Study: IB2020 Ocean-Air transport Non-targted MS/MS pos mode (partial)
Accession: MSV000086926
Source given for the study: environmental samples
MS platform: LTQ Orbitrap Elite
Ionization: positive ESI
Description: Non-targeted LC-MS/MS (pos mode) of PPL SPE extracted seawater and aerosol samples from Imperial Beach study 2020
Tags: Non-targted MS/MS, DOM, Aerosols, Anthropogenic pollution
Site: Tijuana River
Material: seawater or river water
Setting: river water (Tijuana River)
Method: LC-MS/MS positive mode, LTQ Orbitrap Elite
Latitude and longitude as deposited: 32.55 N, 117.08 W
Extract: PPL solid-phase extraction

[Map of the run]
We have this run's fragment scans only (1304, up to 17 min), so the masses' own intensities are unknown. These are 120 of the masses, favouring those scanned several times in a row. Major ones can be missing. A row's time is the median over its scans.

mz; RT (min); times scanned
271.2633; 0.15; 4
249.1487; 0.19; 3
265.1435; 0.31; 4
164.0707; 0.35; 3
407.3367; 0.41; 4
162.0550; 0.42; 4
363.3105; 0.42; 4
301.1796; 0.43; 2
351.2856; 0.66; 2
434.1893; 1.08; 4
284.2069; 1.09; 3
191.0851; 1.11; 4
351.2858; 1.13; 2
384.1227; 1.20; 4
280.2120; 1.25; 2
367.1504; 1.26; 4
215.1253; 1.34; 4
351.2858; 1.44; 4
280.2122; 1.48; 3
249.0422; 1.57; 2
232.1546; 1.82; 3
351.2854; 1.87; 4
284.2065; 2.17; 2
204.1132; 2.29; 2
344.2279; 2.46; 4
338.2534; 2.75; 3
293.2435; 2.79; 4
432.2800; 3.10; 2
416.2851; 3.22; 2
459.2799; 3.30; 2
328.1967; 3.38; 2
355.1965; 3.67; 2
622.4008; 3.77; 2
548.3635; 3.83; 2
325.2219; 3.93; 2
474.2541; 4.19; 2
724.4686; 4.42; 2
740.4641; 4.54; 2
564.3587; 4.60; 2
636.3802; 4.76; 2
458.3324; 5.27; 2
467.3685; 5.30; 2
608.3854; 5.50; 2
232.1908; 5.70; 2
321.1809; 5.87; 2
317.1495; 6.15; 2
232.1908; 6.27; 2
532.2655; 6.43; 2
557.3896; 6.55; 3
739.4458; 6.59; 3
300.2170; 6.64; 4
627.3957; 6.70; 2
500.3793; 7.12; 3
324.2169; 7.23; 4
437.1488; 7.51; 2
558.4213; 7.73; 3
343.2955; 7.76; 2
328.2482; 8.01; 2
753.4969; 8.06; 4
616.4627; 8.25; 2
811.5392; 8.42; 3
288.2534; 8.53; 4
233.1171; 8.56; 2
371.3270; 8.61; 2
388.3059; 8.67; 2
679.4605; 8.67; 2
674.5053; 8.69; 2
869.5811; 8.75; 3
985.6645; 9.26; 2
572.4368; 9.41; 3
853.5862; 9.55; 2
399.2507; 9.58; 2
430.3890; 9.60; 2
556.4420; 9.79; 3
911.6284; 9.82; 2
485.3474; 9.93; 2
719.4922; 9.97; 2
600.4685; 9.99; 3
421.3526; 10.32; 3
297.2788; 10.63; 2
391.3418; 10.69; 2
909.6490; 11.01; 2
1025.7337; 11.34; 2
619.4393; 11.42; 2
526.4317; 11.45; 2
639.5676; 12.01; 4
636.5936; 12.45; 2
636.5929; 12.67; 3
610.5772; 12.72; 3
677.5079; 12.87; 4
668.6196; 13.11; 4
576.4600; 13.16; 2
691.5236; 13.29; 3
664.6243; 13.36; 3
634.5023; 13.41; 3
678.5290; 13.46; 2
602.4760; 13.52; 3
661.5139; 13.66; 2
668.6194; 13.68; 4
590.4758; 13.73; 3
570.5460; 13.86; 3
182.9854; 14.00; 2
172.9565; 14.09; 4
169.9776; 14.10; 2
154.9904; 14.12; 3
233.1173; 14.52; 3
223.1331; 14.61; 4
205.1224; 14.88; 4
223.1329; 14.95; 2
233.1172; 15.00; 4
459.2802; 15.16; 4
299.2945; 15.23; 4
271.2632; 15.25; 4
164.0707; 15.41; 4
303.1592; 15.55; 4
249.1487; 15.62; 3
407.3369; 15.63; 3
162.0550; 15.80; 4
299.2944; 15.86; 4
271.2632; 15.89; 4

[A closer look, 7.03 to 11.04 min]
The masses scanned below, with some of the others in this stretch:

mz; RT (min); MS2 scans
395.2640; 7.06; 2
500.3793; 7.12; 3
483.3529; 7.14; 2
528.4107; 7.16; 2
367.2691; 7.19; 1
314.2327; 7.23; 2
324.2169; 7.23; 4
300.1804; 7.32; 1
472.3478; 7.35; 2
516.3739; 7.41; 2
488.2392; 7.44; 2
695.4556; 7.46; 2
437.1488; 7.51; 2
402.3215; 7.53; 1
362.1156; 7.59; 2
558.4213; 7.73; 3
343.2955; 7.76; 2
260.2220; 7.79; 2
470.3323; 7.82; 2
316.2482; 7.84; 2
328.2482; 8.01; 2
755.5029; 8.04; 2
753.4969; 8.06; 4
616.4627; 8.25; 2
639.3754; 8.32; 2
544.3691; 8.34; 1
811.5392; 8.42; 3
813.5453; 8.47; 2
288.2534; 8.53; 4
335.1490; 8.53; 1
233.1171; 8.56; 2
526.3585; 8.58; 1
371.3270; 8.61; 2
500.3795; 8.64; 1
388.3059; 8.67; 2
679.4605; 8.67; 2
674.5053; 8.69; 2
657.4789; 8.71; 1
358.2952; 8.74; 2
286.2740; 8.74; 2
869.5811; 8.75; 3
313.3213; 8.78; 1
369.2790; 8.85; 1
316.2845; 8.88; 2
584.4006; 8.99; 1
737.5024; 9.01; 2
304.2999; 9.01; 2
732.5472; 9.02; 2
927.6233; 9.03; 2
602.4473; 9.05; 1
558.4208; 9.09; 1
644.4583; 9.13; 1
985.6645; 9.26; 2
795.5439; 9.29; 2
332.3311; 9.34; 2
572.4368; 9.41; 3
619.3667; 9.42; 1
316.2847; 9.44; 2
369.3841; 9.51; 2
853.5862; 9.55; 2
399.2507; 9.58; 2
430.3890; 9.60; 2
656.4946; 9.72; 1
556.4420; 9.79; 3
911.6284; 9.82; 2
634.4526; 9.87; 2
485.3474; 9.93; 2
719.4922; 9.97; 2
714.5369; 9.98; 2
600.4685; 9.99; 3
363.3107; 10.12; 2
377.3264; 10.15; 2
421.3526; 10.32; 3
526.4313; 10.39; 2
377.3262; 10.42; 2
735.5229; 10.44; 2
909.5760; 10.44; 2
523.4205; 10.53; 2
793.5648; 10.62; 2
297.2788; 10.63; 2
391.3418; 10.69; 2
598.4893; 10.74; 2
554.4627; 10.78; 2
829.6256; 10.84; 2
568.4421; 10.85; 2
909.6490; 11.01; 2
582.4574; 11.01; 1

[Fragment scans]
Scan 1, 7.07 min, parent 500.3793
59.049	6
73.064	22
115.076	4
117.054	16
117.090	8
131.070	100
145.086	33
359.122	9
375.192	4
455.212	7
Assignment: [M+NH4]+ of C24H50O9; a weak lead is PPG (8), CC(O)COC(C)COC(C)COC(C)COC(C)COC(C)COC(C)COC(C)CO or something close to it. Likely class: Organooxygen compounds.
Candidates for C24H50O9 [M+NH4]+, with the chance of each:
  PPG (8), CC(O)COC(C)COC(C)COC(C)COC(C)COC(C)COC(C)COC(C)CO, p=0.20
  CC(O)COC(C)COC(C)COC(C)COCC(C)OCC(C)OCC(C)OCC(C)O, p=0.03
  none of these, p=0.77
Annotated peaks:
  59.049 = C3H7O+
  73.064 = C4H9O+
  115.076 = C6H11O2+
  117.054 = C5H9O3+
  117.090 = C6H13O2+
  131.070 = C6H11O3+
  145.086 = C7H13O3+

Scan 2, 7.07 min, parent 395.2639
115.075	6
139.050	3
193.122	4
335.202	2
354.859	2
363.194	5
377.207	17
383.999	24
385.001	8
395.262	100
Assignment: Best ion formula, uncertain: C19H39O8+. This ion alone may not settle the call.

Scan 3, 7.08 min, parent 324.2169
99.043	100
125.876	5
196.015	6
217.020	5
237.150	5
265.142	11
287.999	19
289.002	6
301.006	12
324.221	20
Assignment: Best ion formula, uncertain: C18H30NO4+.
Annotated peaks:
  99.043 = C5H7O2+
  265.142 = C15H21O4+

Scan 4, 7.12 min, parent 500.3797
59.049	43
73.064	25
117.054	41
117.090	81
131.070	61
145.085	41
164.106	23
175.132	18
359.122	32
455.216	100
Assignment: Best ion formula, uncertain: C24H54NO9+. Likely class: Organooxygen compounds.
Annotated peaks:
  59.049 = C3H7O+
  73.064 = C4H9O+
  117.054 = C5H9O3+
  117.090 = C6H13O2+
  131.070 = C6H11O3+
  145.085 = C7H13O3+
  164.106 = C10H14NO+
  175.132 = C9H19O3+

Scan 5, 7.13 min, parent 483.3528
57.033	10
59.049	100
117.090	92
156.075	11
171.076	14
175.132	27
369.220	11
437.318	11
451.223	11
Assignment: [M+H]+ of C24H50O9, probably PPG (8), CC(O)COC(C)COC(C)COC(C)COC(C)COC(C)COC(C)COC(C)CO.
Candidates for C24H50O9 [M+H]+, with the chance of each:
  PPG (8), CC(O)COC(C)COC(C)COC(C)COC(C)COC(C)COC(C)COC(C)CO, p=0.83
  none of these, p=0.17
Annotated peaks:
  57.033 = C3H5O+
  59.049 = C3H7O+
  117.090 = C6H13O2+
  175.132 = C9H19O3+

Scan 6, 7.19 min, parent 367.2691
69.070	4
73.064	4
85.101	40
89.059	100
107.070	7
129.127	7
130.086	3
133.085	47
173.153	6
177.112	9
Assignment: Ion C18H39O7+, likely [M+H]+ of C18H38O7; structure open. Likely class: Organooxygen compounds.
Candidates for C18H38O7 [M+H]+, with the chance of each:
  CCC(C)CCOCCOCCOCCOCCOCCOCCO, p=0.09
  CCCCCCOCCOCCOCCOCCOCCOCCO, p=0.08
  none of these, p=0.83
Annotated peaks:
  85.101 = C6H13+
  89.059 = C4H9O2+
  107.070 = C4H11O3+
  129.127 = C8H17O+
  133.085 = C6H13O3+
  173.153 = C10H21O2+
  177.112 = C8H17O4+

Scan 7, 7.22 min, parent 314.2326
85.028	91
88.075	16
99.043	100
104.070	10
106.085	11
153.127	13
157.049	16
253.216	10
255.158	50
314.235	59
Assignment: Composition C17H32NO4+; not identified further. Likely class: Fatty Acyls.
Annotated peaks:
  85.028 = C4H5O2+
  88.075 = C4H10NO+
  99.043 = C5H7O2+
  104.070 = C4H10NO2+
  106.085 = C4H12NO2+
  153.127 = C10H17O+
  157.049 = C7H9O4+
  255.158 = C14H23O4+

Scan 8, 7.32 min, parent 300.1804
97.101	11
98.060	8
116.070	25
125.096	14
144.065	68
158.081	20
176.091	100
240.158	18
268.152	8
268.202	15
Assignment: Composition C15H26NO5+; not identified further.
Annotated peaks:
  97.101 = C7H13+
  98.060 = C5H8NO+
  116.070 = C5H10NO2+
  125.096 = C8H13O+
  144.065 = C6H10NO3+
  158.081 = C7H12NO3+
  176.091 = C7H14NO4+
  240.158 = C13H22NO3+

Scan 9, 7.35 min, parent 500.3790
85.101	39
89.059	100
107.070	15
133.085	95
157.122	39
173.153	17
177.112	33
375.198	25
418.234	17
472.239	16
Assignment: Ion C24H54NO9+, likely [M+NH4]+ of C24H50O9; structure open.
Candidates for C24H50O9 [M+NH4]+, with the chance of each:
  CCCCCCOCCOCCOCCOCCOCCOCCOCCOCCOCC, p=0.35
  CCCCCCCCOCCOCCOCCOCCOCCOCCOCCOCCO, p=0.03
  none of these, p=0.62
Annotated peaks:
  85.101 = C6H13+
  89.059 = C4H9O2+
  107.070 = C4H11O3+
  133.085 = C6H13O3+
  157.122 = C9H17O2+
  173.153 = C10H21O2+

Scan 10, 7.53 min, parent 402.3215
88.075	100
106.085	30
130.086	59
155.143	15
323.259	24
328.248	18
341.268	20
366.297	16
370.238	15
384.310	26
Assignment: Composition C22H44NO5+; not identified further.
Annotated peaks:
  88.075 = C4H10NO+
  106.085 = C4H12NO2+
  130.086 = C6H12NO2+
  155.143 = C10H19O+
  328.248 = C18H34NO4+

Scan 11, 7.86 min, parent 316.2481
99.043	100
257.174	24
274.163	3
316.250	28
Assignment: Composition C17H34NO4+; not identified further.
Annotated peaks:
  99.043 = C5H7O2+
  257.174 = C14H25O4+
  316.250 = C17H34NO4+ (precursor)

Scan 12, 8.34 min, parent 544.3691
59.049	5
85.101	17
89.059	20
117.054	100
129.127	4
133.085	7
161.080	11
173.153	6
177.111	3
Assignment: Ion C25H54NO11+, likely [M+NH4]+ of C25H50O11; structure open. Likely class: Carboxylic acids and derivatives.
Candidates for C25H50O11 [M+NH4]+, with the chance of each:
  CCCCCCOCCOCCOCCOCCOCCOCCOCCOCCOCC(=O)OC, p=0.49
  CCCCCCOCCOCCOCCOCCOCCOCCOCCOCCOCCC(=O)O, p=0.14
  none of these, p=0.37
Annotated peaks:
  59.049 = C3H7O+
  85.101 = C6H13+
  89.059 = C4H9O2+
  117.054 = C5H9O3+
  129.127 = C8H17O+
  133.085 = C6H13O3+
  161.080 = C7H13O4+
  173.153 = C10H21O2+

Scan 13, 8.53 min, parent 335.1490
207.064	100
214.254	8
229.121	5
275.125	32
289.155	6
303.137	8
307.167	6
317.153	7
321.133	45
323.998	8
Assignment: Composition C18H23O6+; not identified further.
Candidates for C18H22O6 [M+H]+, with the chance of each:
  COC(=O)CCC(C)=CCc1c(O)c2c(c(C)c1OC)COC2=O, p=0.27
  COc1c(C)c2c(c(O)c1CC=C(C)C(C)CC(=O)O)C(=O)OC2, p=0.16
  COc1c(C)c2c(c(O)c1CC1CC1(C)CCC(=O)O)C(=O)OC2, p=0.13
  COC(=O)CCC=CCCc1c(O)c2c(c(C)c1OC)COC2=O, p=0.09
  COc1c(C)c2c(c(O)c1CC=C(C)CC(C)C(=O)O)C(=O)OC2, p=0.07
  none of these, p=0.28
Annotated peaks:
  207.064 = C11H11O4+
  229.121 = C15H17O2+
  321.133 = C17H21O6+

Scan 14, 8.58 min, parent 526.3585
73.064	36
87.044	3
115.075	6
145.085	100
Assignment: Best ion formula, uncertain: C25H52NO10+.
Annotated peaks:
  73.064 = C4H9O+
  115.075 = C6H11O2+
  145.085 = C7H13O3+

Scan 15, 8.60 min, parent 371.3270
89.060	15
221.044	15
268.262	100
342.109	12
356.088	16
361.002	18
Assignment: Best ion formula, uncertain: C21H43N2O3+.
Annotated peaks:
  268.262 = C17H34NO+

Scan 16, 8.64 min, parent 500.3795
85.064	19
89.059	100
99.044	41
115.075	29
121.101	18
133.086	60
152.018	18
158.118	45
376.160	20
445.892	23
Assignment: Composition C24H54NO9+; not identified further. Likely class: Organooxygen compounds. This scan alone may not settle the call.
Annotated peaks:
  85.064 = C5H9O+
  89.059 = C4H9O2+
  99.044 = C5H7O2+
  115.075 = C6H11O2+
  121.101 = C9H13+
  133.086 = C6H13O3+
  152.018 = C3H6NO6+
  158.118 = C8H16NO2+

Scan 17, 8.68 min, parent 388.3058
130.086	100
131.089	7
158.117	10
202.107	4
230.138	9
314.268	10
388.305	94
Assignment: Best ion formula, uncertain: C21H42NO5+.
Annotated peaks:
  130.086 = C6H12NO2+
  158.117 = C8H16NO2+
  202.107 = C9H16NO4+
  230.138 = C11H20NO4+
  314.268 = C18H36NO3+
  388.305 = C21H42NO5+ (precursor)

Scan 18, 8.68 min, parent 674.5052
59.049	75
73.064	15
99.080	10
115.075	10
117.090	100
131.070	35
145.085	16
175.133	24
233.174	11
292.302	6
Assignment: [M+NH4]+ of C33H68O12; best candidate, uncertain: PPG (11), CC(O)COC(C)COC(C)COC(C)COC(C)COC(C)COC(C)COC(C)COC(C)COC(C)COC(C)CO. Likely class: Organooxygen compounds. This scan alone may not settle the call.
Candidates for C33H68O12 [M+NH4]+, with the chance of each:
  PPG (11), CC(O)COC(C)COC(C)COC(C)COC(C)COC(C)COC(C)COC(C)COC(C)COC(C)COC(C)CO, p=0.66
  none of these, p=0.34
Annotated peaks:
  59.049 = C3H7O+
  73.064 = C4H9O+
  99.080 = C6H11O+
  115.075 = C6H11O2+
  117.090 = C6H13O2+
  131.070 = C6H11O3+
  145.085 = C7H13O3+
  175.133 = C9H19O3+
  233.174 = C12H25O4+

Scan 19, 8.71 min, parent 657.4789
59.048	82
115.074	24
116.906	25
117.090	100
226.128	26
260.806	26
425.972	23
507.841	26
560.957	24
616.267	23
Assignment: Best ion formula, uncertain: C33H69O12+. This scan alone may not settle the call.

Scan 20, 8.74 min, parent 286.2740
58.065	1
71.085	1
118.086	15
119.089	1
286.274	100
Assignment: Ion C17H36NO2+, likely [M]+ of C17H36NO2; structure open. Likely class: Carboxylic acids and derivatives.
Candidates for C17H36NO2 [M]+, with the chance of each:
  (2-dodecoxy-2-oxoethyl)-trimethylazanium, CCCCCCCCCCCCOC(=O)C[N+](C)(C)C, p=0.29
  dodecyl-(2-methoxy-2-oxoethyl)-dimethylazanium, CCCCCCCCCCCC[N+](C)(C)CC(=O)OC, p=0.05
  none of these, p=0.66
Annotated peaks:
  58.065 = C3H8N+
  118.086 = C5H12NO2+
  286.274 = C17H36NO2+ (precursor)

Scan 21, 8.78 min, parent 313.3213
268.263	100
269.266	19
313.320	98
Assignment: [M+H]+ of C19H40N2O; a weak lead is N-[3-(dimethylamino)propyl]tetradecanamide, CCCCCCCCCCCCCC(=O)NCCCN(C)C or something close to it.
Annotated peaks:
  268.263 = C17H34NO+
  313.320 = C19H41N2O+ (precursor)

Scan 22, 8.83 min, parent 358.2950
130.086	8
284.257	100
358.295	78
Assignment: Best ion formula, uncertain: C20H40NO4+. This scan alone may not settle the call.
Annotated peaks:
  130.086 = C6H12NO2+
  284.257 = C17H34NO2+
  358.295 = C20H40NO4+ (precursor)

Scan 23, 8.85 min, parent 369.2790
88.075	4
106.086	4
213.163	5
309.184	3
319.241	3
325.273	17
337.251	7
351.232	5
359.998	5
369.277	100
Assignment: Composition C25H37O2+; not identified further. This scan alone may not settle the call.

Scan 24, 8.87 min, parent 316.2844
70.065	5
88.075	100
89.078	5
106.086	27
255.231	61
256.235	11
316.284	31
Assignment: Ion C18H38NO3+, likely [M+H]+ of C18H37NO3; structure open.
Annotated peaks:
  70.065 = C4H8N+
  88.075 = C4H10NO+
  106.086 = C4H12NO2+
  255.231 = C16H31O2+
  316.284 = C18H38NO3+ (precursor)

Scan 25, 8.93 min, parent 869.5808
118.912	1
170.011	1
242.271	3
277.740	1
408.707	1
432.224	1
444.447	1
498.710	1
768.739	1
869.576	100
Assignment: Best ion formula, uncertain: C42H86NaO16+. This ion alone may not settle the call.

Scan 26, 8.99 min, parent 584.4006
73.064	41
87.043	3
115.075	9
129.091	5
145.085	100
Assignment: Formula candidates: C28H58NO11+, score 0.76. The first would be C28H54O11 as [M+NH4]+. Assuming C28H58NO11+: assigned product ions: 145.085 C7H13O3+, 129.091 C7H13O2+, 115.075 C6H11O2+, 73.064 C4H9O+.

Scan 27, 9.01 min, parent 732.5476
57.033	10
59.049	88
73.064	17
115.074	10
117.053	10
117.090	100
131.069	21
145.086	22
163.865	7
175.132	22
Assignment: [M+NH4]+ of C36H74O13, probably PPG (12), CC(O)COC(C)COC(C)COC(C)COC(C)COC(C)COC(C)COC(C)COC(C)COC(C)COC(C)COC(C)CO.
Candidates for C36H74O13 [M+NH4]+, with the chance of each:
  PPG (12), CC(O)COC(C)COC(C)COC(C)COC(C)COC(C)COC(C)COC(C)COC(C)COC(C)COC(C)COC(C)CO, p=0.90
  none of these, p=0.10
Annotated peaks:
  57.033 = C3H5O+
  59.049 = C3H7O+
  73.064 = C4H9O+
  115.074 = C6H11O2+
  117.053 = C5H9O3+
  117.090 = C6H13O2+
  131.069 = C6H11O3+
  145.086 = C7H13O3+
  175.132 = C9H19O3+

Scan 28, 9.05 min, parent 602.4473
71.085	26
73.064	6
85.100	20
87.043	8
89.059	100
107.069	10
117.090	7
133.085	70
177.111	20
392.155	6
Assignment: [M+NH4]+ of C29H60O11; best candidate, uncertain: CCCCCCCCCOCCOCCOCCOCCOCCOCCOCCOCCOCCOCCO. Likely class: Organooxygen compounds.
Candidates for C29H60O11 [M+NH4]+, with the chance of each:
  CCCCCCCCCOCCOCCOCCOCCOCCOCCOCCOCCOCCOCCO, p=0.58
  none of these, p=0.42
Annotated peaks:
  71.085 = C5H11+
  73.064 = C4H9O+
  85.100 = C6H13+
  87.043 = C4H7O2+
  89.059 = C4H9O2+
  107.069 = C4H11O3+
  117.090 = C6H13O2+
  133.085 = C6H13O3+
  177.111 = C8H17O4+

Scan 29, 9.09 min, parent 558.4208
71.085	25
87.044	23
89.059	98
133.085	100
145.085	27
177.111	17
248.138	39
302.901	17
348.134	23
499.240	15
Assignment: Best ion formula, uncertain: C27H60NO10+.
Annotated peaks:
  71.085 = C5H11+
  87.044 = C4H7O2+
  89.059 = C4H9O2+
  133.085 = C6H13O3+
  145.085 = C7H13O3+
  177.111 = C8H17O4+

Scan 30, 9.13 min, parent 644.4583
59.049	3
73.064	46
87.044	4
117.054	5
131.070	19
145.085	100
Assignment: Ion C31H66NO12+, likely [M+NH4]+ of C31H62O12; structure open.
Annotated peaks:
  73.064 = C4H9O+
  87.044 = C4H7O2+
  117.054 = C5H9O3+
  131.070 = C6H11O3+
  145.085 = C7H13O3+

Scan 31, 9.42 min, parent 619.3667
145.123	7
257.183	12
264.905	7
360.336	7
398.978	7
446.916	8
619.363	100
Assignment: Best ion formula, uncertain: C29H56NaO12+. This ion alone may not settle the call.

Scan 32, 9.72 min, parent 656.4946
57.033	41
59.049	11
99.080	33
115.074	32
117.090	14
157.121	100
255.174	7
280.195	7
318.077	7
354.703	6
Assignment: Ion C33H70NO11+, likely [M+NH4]+ of C33H66O11; structure open.
Candidates for C33H66O11 [M+NH4]+, with the chance of each:
  C=CCOCC(C)OCC(C)OCC(C)OCC(C)OCC(C)OCC(C)OCC(C)OCC(C)OCC(C)OCC(C)O (in silico), p=0.10
  C=CCOC(C)COC(C)COC(C)COC(C)COC(C)COC(C)COC(C)COC(C)COC(C)COC(C)CO (in silico), p=0.08
  CCC(C)(C)C(=O)OCC(C)OCC(C)OCC(C)OCC(C)OCC(C)OCC(C)OCC(C)OCC(C)OCC(C)O, p=0.03
  C=CCOCCCOCCCOCCCOCCCOCCCOCCCOCCCOCCCOCCCOCC(C)O, p=0.03
  none of these, p=0.76
Annotated peaks:
  57.033 = C3H5O+
  59.049 = C3H7O+
  99.080 = C6H11O+
  115.074 = C6H11O2+
  117.090 = C6H13O2+
  157.121 = C9H17O2+
  255.174 = C18H23O+

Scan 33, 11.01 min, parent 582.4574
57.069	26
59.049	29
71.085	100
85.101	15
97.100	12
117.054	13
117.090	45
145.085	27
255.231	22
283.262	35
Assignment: Composition C30H64NO9+; not identified further. This ion alone may not settle the call.
Annotated peaks:
  57.069 = C4H9+
  59.049 = C3H7O+
  71.085 = C5H11+
  85.101 = C6H13+
  97.100 = C7H13+
  117.054 = C5H9O3+
  117.090 = C6H13O2+
  145.085 = C7H13O3+
  255.231 = C16H31O2+
  283.262 = C18H35O2+

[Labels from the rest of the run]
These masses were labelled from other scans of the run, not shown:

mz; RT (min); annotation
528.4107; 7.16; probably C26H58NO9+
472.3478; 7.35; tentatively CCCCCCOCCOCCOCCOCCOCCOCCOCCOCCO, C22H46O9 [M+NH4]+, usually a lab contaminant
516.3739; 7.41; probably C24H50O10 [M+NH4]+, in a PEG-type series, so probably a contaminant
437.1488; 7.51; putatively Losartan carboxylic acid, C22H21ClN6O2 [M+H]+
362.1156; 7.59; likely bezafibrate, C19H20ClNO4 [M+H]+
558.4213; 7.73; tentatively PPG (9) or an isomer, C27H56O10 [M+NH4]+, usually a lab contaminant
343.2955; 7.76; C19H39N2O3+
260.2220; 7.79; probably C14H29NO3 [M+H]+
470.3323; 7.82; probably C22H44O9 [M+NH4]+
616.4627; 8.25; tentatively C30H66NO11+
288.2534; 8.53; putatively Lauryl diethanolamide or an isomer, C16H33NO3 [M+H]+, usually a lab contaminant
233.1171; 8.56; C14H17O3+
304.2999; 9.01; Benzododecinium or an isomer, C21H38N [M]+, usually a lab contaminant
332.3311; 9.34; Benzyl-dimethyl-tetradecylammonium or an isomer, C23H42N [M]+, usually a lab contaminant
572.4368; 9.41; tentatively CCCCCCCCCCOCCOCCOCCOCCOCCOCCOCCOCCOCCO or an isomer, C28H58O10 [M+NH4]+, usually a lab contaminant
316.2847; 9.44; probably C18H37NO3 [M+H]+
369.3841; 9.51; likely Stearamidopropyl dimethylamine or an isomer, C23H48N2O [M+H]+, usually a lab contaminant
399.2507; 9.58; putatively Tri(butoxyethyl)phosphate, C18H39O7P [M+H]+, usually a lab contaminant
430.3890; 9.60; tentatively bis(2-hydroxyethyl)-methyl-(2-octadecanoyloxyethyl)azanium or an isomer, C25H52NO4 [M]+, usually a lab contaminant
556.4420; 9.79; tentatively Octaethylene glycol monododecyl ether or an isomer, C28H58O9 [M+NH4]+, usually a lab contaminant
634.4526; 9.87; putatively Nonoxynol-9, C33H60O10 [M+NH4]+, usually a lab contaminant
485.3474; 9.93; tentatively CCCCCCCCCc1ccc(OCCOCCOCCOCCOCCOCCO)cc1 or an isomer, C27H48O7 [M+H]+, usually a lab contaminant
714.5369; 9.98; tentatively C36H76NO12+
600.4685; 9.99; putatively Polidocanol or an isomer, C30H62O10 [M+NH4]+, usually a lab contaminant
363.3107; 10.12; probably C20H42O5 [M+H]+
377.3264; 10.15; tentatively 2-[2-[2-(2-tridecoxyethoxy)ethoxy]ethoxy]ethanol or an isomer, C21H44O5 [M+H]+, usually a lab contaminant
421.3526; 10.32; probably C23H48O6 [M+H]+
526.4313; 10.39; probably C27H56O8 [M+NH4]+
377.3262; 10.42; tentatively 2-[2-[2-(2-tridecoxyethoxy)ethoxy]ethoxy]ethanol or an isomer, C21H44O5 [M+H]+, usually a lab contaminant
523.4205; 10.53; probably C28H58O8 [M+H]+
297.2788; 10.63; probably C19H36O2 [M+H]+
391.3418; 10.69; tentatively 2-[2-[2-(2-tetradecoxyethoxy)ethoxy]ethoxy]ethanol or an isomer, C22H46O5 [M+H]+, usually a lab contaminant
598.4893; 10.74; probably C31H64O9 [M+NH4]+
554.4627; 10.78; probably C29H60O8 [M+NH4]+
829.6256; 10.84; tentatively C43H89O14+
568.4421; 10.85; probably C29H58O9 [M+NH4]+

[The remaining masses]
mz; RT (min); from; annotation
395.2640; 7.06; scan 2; tentatively C19H39O8+
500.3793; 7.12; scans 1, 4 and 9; tentatively PPG (8) or an isomer, C24H50O9 [M+NH4]+, usually a lab contaminant
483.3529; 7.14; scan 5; likely PPG (8), C24H50O9 [M+H]+, usually a lab contaminant
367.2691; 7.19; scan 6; probably C18H38O7 [M+H]+
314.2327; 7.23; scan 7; C17H32NO4+
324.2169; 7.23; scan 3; tentatively C18H30NO4+
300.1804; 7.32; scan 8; C15H26NO5+
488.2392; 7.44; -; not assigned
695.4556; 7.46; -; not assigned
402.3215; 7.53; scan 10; C22H44NO5+
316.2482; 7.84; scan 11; C17H34NO4+
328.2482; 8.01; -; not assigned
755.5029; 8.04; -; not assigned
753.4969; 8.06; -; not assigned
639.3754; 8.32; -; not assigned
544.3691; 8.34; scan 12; probably C25H50O11 [M+NH4]+
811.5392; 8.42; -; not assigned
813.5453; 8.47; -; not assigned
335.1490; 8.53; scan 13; C18H23O6+
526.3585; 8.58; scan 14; tentatively C25H52NO10+
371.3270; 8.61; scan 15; tentatively C21H43N2O3+
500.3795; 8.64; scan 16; probably C24H54NO9+
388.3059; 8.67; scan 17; tentatively C21H42NO5+
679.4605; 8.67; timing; probably [M+Na]+ of the molecule that gives 674.5053 (tentatively PPG (11)), usually a lab contaminant
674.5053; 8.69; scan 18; tentatively PPG (11), C33H68O12 [M+NH4]+, usually a lab contaminant
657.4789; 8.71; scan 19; tentatively C33H69O12+
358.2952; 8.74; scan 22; tentatively C20H40NO4+
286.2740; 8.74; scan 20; probably C17H36NO2 [M]+
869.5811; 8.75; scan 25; tentatively C42H86NaO16+
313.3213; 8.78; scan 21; tentatively N-[3-(dimethylamino)propyl]tetradecanamide or an isomer, C19H40N2O [M+H]+, usually a lab contaminant
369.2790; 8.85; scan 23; probably C25H37O2+
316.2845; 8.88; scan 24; probably C18H37NO3 [M+H]+
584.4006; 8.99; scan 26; not assigned
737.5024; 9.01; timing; probably [M+Na]+ of the molecule that gives 732.5472 (likely PPG (12)), usually a lab contaminant
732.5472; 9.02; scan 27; likely PPG (12), C36H74O13 [M+NH4]+, usually a lab contaminant
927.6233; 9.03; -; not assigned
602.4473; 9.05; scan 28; tentatively CCCCCCCCCOCCOCCOCCOCCOCCOCCOCCOCCOCCOCCO, C29H60O11 [M+NH4]+, usually a lab contaminant
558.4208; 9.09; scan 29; tentatively C27H60NO10+
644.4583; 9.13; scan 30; probably C31H62O12 [M+NH4]+
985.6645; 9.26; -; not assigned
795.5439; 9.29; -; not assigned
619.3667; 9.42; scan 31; tentatively C29H56NaO12+
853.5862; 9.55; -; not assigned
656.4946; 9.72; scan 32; probably C33H66O11 [M+NH4]+
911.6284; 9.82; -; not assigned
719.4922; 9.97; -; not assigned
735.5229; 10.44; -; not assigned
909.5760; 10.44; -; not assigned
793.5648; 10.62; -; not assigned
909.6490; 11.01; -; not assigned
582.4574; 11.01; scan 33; probably C30H64NO9+

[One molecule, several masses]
- At 8.69 min, 2 masses probably come from one molecule, tentatively PPG (11) (C33H68O12), usually a lab contaminant: 674.5053 [M+NH4]+ and 679.4605 [M+Na]+.
- At 9.02 min, 2 masses probably come from one molecule, likely PPG (12) (C36H74O13), usually a lab contaminant: 732.5472 [M+NH4]+ and 737.5024 [M+Na]+.